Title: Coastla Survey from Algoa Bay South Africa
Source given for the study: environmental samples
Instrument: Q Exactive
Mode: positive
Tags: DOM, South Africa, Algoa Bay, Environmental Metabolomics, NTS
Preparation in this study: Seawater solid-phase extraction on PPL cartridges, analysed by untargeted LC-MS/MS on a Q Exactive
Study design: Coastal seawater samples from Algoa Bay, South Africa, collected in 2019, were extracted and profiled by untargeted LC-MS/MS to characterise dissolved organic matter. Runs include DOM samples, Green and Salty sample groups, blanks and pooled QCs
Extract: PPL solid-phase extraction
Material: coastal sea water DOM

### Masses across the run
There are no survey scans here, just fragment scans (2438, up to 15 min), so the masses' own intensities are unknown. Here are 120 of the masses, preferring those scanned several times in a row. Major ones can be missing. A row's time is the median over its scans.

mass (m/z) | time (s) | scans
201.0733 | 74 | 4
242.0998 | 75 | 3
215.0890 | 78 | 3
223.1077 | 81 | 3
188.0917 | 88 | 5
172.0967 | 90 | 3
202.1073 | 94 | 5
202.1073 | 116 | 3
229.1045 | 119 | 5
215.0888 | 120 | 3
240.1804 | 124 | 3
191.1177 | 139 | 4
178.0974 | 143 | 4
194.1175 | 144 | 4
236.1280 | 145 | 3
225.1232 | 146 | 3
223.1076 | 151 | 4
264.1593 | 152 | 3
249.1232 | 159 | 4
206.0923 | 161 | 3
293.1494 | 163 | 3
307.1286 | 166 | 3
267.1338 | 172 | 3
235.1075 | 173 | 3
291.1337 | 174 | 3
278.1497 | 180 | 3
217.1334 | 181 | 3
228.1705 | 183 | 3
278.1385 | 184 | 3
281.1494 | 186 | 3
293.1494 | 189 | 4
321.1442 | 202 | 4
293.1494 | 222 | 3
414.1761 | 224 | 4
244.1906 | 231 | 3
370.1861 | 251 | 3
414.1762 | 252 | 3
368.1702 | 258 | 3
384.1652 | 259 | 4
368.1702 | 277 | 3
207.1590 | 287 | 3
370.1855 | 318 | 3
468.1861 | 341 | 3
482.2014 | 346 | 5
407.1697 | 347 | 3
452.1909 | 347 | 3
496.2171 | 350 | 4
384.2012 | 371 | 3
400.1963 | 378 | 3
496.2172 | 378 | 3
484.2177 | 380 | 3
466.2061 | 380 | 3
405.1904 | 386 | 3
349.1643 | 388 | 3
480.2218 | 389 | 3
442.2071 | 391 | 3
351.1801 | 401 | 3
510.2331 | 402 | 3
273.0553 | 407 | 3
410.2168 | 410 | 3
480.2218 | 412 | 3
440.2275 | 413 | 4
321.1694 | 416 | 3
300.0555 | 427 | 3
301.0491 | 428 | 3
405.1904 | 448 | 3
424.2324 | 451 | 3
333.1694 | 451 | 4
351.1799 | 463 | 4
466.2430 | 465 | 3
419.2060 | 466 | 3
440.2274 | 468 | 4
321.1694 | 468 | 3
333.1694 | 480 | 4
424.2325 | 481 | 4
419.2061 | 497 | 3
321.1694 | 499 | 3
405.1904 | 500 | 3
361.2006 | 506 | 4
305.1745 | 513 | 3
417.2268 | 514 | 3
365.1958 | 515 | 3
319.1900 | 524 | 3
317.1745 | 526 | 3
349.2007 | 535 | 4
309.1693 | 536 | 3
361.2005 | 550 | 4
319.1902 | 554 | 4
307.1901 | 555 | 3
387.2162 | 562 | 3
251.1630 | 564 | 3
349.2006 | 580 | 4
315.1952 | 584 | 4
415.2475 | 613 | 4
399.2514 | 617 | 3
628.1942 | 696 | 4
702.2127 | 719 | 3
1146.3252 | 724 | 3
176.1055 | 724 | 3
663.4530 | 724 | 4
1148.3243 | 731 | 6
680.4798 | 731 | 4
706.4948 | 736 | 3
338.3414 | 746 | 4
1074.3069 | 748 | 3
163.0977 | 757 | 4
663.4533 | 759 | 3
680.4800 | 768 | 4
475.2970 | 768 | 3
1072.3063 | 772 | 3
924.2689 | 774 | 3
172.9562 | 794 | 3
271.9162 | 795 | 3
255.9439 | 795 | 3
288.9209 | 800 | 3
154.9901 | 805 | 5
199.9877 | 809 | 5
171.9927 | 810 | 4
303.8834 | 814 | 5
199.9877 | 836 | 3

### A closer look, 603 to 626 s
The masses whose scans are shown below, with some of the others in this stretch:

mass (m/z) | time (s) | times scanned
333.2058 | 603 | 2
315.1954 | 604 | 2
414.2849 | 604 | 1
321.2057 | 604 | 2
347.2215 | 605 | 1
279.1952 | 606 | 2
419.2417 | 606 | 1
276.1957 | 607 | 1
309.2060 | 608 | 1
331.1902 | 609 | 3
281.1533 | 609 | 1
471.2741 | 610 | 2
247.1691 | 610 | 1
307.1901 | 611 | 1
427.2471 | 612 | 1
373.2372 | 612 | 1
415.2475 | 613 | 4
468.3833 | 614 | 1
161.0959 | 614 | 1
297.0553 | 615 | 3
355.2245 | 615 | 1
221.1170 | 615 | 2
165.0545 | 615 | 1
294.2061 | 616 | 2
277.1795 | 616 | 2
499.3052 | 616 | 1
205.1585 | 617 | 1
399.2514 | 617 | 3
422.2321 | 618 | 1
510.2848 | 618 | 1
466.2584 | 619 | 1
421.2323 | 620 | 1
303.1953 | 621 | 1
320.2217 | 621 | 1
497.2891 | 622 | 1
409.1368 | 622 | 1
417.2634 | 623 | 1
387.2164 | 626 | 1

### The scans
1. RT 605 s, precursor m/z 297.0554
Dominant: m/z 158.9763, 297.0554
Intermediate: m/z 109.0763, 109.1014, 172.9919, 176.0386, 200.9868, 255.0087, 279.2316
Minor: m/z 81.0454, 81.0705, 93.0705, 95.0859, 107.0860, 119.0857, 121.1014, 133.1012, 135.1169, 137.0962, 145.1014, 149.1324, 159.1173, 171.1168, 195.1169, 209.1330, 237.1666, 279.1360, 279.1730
imazalil, C=CCOC(Cn1ccnc1)c1ccc(Cl)cc1Cl or a close isomer (C14H14Cl2N2O, [M+H]+). Likely class: Benzene and substituted derivatives.
Fragment ions:
81.0454: C4H5N2+
81.0705: C6H9+
93.0705: C7H9+
95.0859: C7H11+
107.0860: C8H11+
109.0763: C6H9N2+
109.1014: C8H13+
119.0857: C9H11+
135.1169: C10H15+
137.0962: C9H13O+
158.9763: C7H5Cl2+
171.1168: C13H15+
172.9919: C8H7Cl2+
176.0386: C11H9Cl+•
200.9868: C9H7Cl2O+
255.0087: C11H9Cl2N2O+
297.0554: C14H15Cl2N2O+ precursor
Structure candidates for C14H14Cl2N2O [M+H]+, most likely first:
imazalil, C=CCOC(Cn1ccnc1)c1ccc(Cl)cc1Cl, p=47%
not listed, p=53%

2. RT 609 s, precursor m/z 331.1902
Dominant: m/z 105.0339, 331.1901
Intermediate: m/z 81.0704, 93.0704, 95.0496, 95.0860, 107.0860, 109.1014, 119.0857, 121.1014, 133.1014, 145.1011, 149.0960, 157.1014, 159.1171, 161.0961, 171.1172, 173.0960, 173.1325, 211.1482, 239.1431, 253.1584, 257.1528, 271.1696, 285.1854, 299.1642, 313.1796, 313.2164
The ion is C20H27O4+.
Fragment ions:
81.0704: C6H9+
93.0704: C7H9+
95.0496: C6H7O+
95.0860: C7H11+
105.0339: C7H5O+
107.0860: C8H11+
109.1014: C8H13+
119.0857: C9H11+
157.1014: C12H13+
171.1172: C13H15+
173.1325: C13H17+
211.1482: C16H19+
239.1431: C17H19O+
253.1584: C18H21O+
257.1528: C17H21O2+
271.1696: C18H23O2+
285.1854: C19H25O2+
299.1642: C19H23O3+
313.1796: C20H25O3+
331.1901: C20H27O4+ precursor

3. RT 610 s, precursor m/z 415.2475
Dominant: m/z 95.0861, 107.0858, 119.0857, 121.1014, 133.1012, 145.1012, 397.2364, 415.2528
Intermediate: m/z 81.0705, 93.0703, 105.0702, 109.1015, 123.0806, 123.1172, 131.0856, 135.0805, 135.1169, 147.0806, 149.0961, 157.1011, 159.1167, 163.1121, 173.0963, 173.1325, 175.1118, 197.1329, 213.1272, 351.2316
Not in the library, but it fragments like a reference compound (CC(C(=O)O)C1CCC2(C)C3C(=O)C=C4C(CCC(=O)C4(C)C)C3(C)CCC12C) offset by +13.9793 = +O -H2. Formula C25H34O5, [M+H]+. The link is tentative.
Fragment ions:
81.0705: C6H9+
93.0703: C7H9+
95.0861: C7H11+
105.0702: C8H9+
107.0858: C8H11+
109.1015: C8H13+
119.0857: C9H11+
123.1172: C9H15+
131.0856: C10H11+
135.1169: C10H15+
147.0806: C10H11O+
157.1011: C12H13+
163.1121: C11H15O+
173.1325: C13H17+
175.1118: C12H15O+
415.2528: C25H35O5+ precursor

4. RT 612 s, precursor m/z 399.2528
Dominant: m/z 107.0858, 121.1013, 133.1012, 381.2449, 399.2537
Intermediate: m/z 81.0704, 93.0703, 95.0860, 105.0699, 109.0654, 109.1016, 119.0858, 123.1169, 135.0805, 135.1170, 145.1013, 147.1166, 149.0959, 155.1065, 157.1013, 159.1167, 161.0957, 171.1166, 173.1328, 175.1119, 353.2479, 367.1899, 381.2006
The ion is C25H35O4+.
Fragment ions:
81.0704: C6H9+
93.0703: C7H9+
95.0860: C7H11+
105.0699: C8H9+
107.0858: C8H11+
109.0654: C7H9O+
109.1016: C8H13+
119.0858: C9H11+
123.1169: C9H15+
135.1170: C10H15+
147.1166: C11H15+
155.1065: C9H15O2+
157.1013: C12H13+
171.1166: C13H15+
173.1328: C13H17+
175.1119: C12H15O+
353.2479: C24H33O2+
399.2537: C25H35O4+ precursor

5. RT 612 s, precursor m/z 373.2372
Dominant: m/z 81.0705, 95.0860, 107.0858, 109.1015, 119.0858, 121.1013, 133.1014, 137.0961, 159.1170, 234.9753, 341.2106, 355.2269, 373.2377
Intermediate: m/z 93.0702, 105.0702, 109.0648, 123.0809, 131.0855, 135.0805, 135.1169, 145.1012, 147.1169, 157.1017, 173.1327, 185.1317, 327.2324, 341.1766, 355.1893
The ion is C23H33O4+.
Fragment ions:
81.0705: C6H9+
93.0702: C7H9+
95.0860: C7H11+
105.0702: C8H9+
107.0858: C8H11+
109.0648: C7H9O+
109.1015: C8H13+
119.0858: C9H11+
131.0855: C10H11+
135.1169: C10H15+
137.0961: C9H13O+
147.1169: C11H15+
157.1017: C12H13+
173.1327: C13H17+
185.1317: C14H17+
327.2324: C22H31O2+
341.2106: C22H29O3+
355.2269: C23H31O3+
373.2377: C23H33O4+ precursor
Structure candidates for C23H32O4 [M+H]+, most likely first:
CC(=O)OC1CCC2(C)C(CCC3C4CC=C(C(C)=O)C4(C)CC(=O)C32)C1, p=6%
COC1OC23C=CC4C1(CCC1(C)C(=O)CCC41C)C2CCC(=O)C3(C)C, p=5%
C=C1C2CC=C3C4(C)CCCC(C)(C(=O)OC)C4CCC3(C2)C1OC(C)=O, p=4%
not listed, p=85%

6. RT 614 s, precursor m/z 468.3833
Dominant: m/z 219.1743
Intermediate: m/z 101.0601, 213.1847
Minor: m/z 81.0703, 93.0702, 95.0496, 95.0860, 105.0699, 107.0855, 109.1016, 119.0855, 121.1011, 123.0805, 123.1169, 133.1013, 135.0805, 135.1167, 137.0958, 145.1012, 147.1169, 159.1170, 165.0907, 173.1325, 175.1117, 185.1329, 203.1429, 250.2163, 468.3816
The ion is C31H50NO2+. Likely class: Benzene and substituted derivatives.
Fragment ions:
101.0601: C5H9O2+
213.1847: C13H25O2+
219.1743: C15H23O+
468.3816: C31H50NO2+ precursor

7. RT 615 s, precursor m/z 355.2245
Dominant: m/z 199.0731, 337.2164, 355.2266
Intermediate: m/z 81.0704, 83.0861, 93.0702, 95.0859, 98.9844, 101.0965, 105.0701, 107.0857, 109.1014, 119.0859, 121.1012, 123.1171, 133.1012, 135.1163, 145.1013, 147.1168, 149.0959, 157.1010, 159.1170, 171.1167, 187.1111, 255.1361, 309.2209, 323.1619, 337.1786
Likely formula C16H35O6P ([M+H]+, ion C16H36O6P+).
Fragment ions:
81.0704: C6H9+
83.0861: C6H11+
93.0702: C7H9+
95.0859: C7H11+
98.9844: H4O4P+
101.0965: C6H13O+
105.0701: C8H9+
107.0857: C8H11+
109.1014: C8H13+
119.0859: C9H11+
123.1171: C9H15+
135.1163: C10H15+
147.1168: C11H15+
157.1010: C12H13+
171.1167: C13H15+
187.1111: C13H15O+
199.0731: C6H16O5P+
255.1361: C10H24O5P+
355.2266: C16H36O6P+ precursor
Structure candidates for C16H35O6P [M+H]+, most likely first:
CCCCOCCOP(=O)(OCCCC)OCCOCCCC (in silico), p=21%
not listed, p=79%

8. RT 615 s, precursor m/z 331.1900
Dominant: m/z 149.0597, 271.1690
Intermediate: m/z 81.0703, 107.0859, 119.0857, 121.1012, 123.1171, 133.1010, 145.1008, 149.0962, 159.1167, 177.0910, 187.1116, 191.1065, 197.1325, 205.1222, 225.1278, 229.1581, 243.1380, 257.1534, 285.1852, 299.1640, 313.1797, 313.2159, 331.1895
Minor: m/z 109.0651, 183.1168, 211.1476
The ion is C20H27O4+.
Fragment ions:
81.0703: C6H9+
107.0859: C8H11+
109.0651: C7H9O+
119.0857: C9H11+
123.1171: C9H15+
149.0597: C9H9O2+
177.0910: C11H13O2+
183.1168: C14H15+
187.1116: C13H15O+
191.1065: C12H15O2+
197.1325: C15H17+
205.1222: C13H17O2+
211.1476: C16H19+
225.1278: C16H17O+
229.1581: C16H21O+
243.1380: C16H19O2+
257.1534: C17H21O2+
271.1690: C18H23O2+
285.1852: C19H25O2+
299.1640: C19H23O3+
313.1797: C20H25O3+
331.1895: C20H27O4+ precursor

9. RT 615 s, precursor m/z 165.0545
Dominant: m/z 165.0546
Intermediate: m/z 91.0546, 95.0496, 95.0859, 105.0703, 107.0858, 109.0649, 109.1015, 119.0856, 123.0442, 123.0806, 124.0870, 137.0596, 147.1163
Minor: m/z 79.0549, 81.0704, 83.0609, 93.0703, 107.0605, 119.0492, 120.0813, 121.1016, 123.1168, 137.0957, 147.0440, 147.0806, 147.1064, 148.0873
The ion is C9H9O3+.
Fragment ions:
79.0549: C6H7+
81.0704: C6H9+
91.0546: C7H7+
93.0703: C7H9+
95.0496: C6H7O+
109.0649: C7H9O+
119.0492: C8H7O+
123.0442: C7H7O2+
137.0596: C8H9O2+
147.0440: C9H7O2+
165.0546: C9H9O3+ precursor

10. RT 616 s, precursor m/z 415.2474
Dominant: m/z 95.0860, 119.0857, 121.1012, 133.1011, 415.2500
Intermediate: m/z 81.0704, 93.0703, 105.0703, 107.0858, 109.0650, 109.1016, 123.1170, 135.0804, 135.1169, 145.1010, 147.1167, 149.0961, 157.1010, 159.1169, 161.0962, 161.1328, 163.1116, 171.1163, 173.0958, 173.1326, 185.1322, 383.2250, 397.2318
The ion is C25H35O5+.
Fragment ions:
81.0704: C6H9+
93.0703: C7H9+
95.0860: C7H11+
105.0703: C8H9+
107.0858: C8H11+
109.0650: C7H9O+
109.1016: C8H13+
119.0857: C9H11+
123.1170: C9H15+
135.1169: C10H15+
147.1167: C11H15+
157.1010: C12H13+
161.1328: C12H17+
163.1116: C11H15O+
171.1163: C13H15+
173.1326: C13H17+
185.1322: C14H17+
415.2500: C25H35O5+ precursor

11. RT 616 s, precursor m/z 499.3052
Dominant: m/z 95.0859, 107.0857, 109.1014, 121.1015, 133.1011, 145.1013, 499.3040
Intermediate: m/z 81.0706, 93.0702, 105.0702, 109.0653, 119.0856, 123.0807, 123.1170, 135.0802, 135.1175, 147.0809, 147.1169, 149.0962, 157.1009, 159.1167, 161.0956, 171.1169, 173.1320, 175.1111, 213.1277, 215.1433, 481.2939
The ion is C30H43O6+.
Fragment ions:
81.0706: C6H9+
93.0702: C7H9+
95.0859: C7H11+
105.0702: C8H9+
107.0857: C8H11+
109.0653: C7H9O+
109.1014: C8H13+
119.0856: C9H11+
123.1170: C9H15+
135.1175: C10H15+
147.0809: C10H11O+
147.1169: C11H15+
157.1009: C12H13+
171.1169: C13H15+
173.1320: C13H17+
175.1111: C12H15O+
213.1277: C15H17O+
215.1433: C15H19O+
481.2939: C30H41O5+
499.3040: C30H43O6+ precursor

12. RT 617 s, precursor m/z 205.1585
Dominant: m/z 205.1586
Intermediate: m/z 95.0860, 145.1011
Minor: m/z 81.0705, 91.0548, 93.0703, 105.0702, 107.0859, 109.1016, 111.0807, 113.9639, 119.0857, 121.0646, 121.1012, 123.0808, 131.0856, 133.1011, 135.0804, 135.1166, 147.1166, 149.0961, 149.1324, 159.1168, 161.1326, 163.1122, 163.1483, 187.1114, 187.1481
The ion is C14H21O+.
Fragment ions:
81.0705: C6H9+
91.0548: C7H7+
93.0703: C7H9+
95.0860: C7H11+
105.0702: C8H9+
107.0859: C8H11+
109.1016: C8H13+
111.0807: C7H11O+
119.0857: C9H11+
121.0646: C8H9O+
131.0856: C10H11+
135.1166: C10H15+
147.1166: C11H15+
149.1324: C11H17+
161.1326: C12H17+
163.1122: C11H15O+
163.1483: C12H19+
187.1481: C14H19+
205.1586: C14H21O+ precursor

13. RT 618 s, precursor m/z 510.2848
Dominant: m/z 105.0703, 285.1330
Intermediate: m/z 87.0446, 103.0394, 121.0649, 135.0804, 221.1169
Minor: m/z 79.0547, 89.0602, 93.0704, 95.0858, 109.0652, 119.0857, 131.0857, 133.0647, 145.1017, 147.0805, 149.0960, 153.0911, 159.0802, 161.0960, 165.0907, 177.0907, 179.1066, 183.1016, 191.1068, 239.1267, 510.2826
Tentative formulas, best first: C30H40NO6+, score 0.82. Assuming C30H40NO6+: peaks explained: 285.1330 C14H21O6+, 221.1169 C13H17O3+, 179.1066 C11H15O2+, 177.0907 C11H13O2+, 165.0907 C10H13O2+, 159.0802 C11H11O+, 153.0911 C9H13O2+, 147.0805 C10H11O+, 133.0647 C9H9O+, 121.0649 C8H9O+, 105.0703 C8H9+, 103.0394 C4H7O3+, 87.0446 C4H7O2+. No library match.

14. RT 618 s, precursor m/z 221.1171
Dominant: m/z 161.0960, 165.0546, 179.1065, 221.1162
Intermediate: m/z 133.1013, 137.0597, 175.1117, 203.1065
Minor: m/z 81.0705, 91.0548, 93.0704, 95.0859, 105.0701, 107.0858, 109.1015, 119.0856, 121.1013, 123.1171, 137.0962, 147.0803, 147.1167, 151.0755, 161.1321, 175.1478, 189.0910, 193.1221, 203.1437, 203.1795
The ion is C13H17O3+.
Fragment ions:
81.0705: C6H9+
95.0859: C7H11+
105.0701: C8H9+
107.0858: C8H11+
109.1015: C8H13+
119.0856: C9H11+
137.0597: C8H9O2+
147.1167: C11H15+
165.0546: C9H9O3+
175.1117: C12H15O+
179.1065: C11H15O2+
203.1065: C13H15O2+
221.1162: C13H17O3+ precursor

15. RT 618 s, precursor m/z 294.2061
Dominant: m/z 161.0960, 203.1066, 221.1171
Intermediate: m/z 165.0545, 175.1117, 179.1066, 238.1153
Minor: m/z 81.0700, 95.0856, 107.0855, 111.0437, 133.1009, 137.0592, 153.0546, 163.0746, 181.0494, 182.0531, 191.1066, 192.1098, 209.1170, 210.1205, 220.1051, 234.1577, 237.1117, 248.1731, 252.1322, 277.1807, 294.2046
Likely formula C17H24O3 ([M+NH4]+, ion C17H28NO3+). Likely class: Benzene and substituted derivatives.
Fragment ions:
165.0545: C9H9O3+
175.1117: C12H15O+
179.1066: C11H15O2+
221.1171: C13H17O3+
294.2046: C17H28NO3+ precursor

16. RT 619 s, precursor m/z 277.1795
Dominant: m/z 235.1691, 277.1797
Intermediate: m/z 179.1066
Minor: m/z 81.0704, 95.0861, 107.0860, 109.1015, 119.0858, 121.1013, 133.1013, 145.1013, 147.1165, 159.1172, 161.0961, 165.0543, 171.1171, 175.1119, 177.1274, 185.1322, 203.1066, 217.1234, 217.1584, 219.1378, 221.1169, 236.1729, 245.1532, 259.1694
Elutes with scan 15, and together they fit one molecule, C17H24O3, as [M+NH4]+ there and [M+H]+ here. That would make the ion C17H25O3+.
Fragment ions:
179.1066: C11H15O2+
235.1691: C15H23O2+
277.1797: C17H25O3+ precursor

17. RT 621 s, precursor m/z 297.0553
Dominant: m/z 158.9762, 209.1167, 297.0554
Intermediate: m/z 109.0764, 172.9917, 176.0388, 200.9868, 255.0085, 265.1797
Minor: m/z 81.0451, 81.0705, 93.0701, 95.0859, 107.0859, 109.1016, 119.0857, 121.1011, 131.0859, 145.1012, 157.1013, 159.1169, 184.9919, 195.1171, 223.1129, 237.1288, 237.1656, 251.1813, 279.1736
imazalil, C=CCOC(Cn1ccnc1)c1ccc(Cl)cc1Cl or a close isomer (C14H14Cl2N2O, [M+H]+). Likely class: Benzene and substituted derivatives.
Fragment ions:
81.0451: C4H5N2+
81.0705: C6H9+
93.0701: C7H9+
95.0859: C7H11+
107.0859: C8H11+
109.0764: C6H9N2+
109.1016: C8H13+
119.0857: C9H11+
131.0859: C10H11+
157.1013: C12H13+
158.9762: C7H5Cl2+
172.9917: C8H7Cl2+
176.0388: C11H9Cl+•
184.9919: C9H7Cl2+
200.9868: C9H7Cl2O+
255.0085: C11H9Cl2N2O+
297.0554: C14H15Cl2N2O+ precursor
Structure candidates for C14H14Cl2N2O [M+H]+, most likely first:
imazalil, C=CCOC(Cn1ccnc1)c1ccc(Cl)cc1Cl, p=45%
not listed, p=55%

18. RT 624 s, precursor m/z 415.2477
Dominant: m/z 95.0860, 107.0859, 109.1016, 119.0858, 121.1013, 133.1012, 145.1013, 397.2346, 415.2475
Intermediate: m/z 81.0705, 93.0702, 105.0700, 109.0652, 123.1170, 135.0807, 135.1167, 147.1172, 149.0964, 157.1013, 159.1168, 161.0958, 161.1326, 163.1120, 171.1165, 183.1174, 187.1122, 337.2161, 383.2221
The ion is C25H35O5+.
Fragment ions:
81.0705: C6H9+
93.0702: C7H9+
95.0860: C7H11+
105.0700: C8H9+
107.0859: C8H11+
109.0652: C7H9O+
109.1016: C8H13+
119.0858: C9H11+
123.1170: C9H15+
135.1167: C10H15+
147.1172: C11H15+
157.1013: C12H13+
161.1326: C12H17+
163.1120: C11H15O+
171.1165: C13H15+
183.1174: C14H15+
187.1122: C13H15O+
337.2161: C23H29O2+
383.2221: C24H31O4+
415.2475: C25H35O5+ precursor

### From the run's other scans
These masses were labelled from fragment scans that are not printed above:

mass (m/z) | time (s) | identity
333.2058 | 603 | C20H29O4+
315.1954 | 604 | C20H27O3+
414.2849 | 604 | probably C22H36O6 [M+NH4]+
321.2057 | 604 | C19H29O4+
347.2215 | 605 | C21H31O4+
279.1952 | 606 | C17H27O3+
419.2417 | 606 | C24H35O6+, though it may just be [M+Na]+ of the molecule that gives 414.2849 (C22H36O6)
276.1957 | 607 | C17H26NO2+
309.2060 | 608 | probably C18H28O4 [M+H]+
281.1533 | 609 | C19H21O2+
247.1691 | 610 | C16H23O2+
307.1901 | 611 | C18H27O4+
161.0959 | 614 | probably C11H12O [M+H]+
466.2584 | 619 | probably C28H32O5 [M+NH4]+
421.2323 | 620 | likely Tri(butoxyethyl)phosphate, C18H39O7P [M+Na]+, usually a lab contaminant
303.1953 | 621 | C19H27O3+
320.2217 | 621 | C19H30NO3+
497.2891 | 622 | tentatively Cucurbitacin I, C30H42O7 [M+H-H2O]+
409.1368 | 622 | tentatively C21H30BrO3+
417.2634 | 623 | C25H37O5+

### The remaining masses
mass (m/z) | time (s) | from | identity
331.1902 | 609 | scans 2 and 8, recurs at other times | C20H27O4+ (perhaps background, or a peak's tail)
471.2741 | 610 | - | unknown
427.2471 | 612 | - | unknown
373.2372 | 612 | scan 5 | C23H33O4+
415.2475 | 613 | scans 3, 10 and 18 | probably C25H34O5 [M+H]+
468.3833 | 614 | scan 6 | C31H50NO2+
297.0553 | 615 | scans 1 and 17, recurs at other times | imazalil or an isomer, C14H14Cl2N2O [M+H]+ (perhaps background, or a peak's tail)
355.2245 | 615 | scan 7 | probably C16H35O6P [M+H]+
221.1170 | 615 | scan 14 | C13H17O3+
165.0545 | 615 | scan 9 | C9H9O3+
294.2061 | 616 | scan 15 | probably C17H24O3 [M+NH4]+
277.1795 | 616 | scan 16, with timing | probably [M+H]+ of the molecule that gives 294.2061 (C17H24O3)
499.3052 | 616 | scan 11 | C30H43O6+
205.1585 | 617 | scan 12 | C14H21O+
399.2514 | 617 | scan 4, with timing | C25H35O4+, though it may just be [M+H]+ of the molecule that gives 421.2323 (likely Tri(butoxyethyl)phosphate), usually a lab contaminant
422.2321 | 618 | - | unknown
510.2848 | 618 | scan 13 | unknown
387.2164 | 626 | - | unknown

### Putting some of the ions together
- At 616 s, 2 masses probably come from one molecule, C17H24O3: 294.2061 [M+NH4]+ and 277.1795 [M+H]+.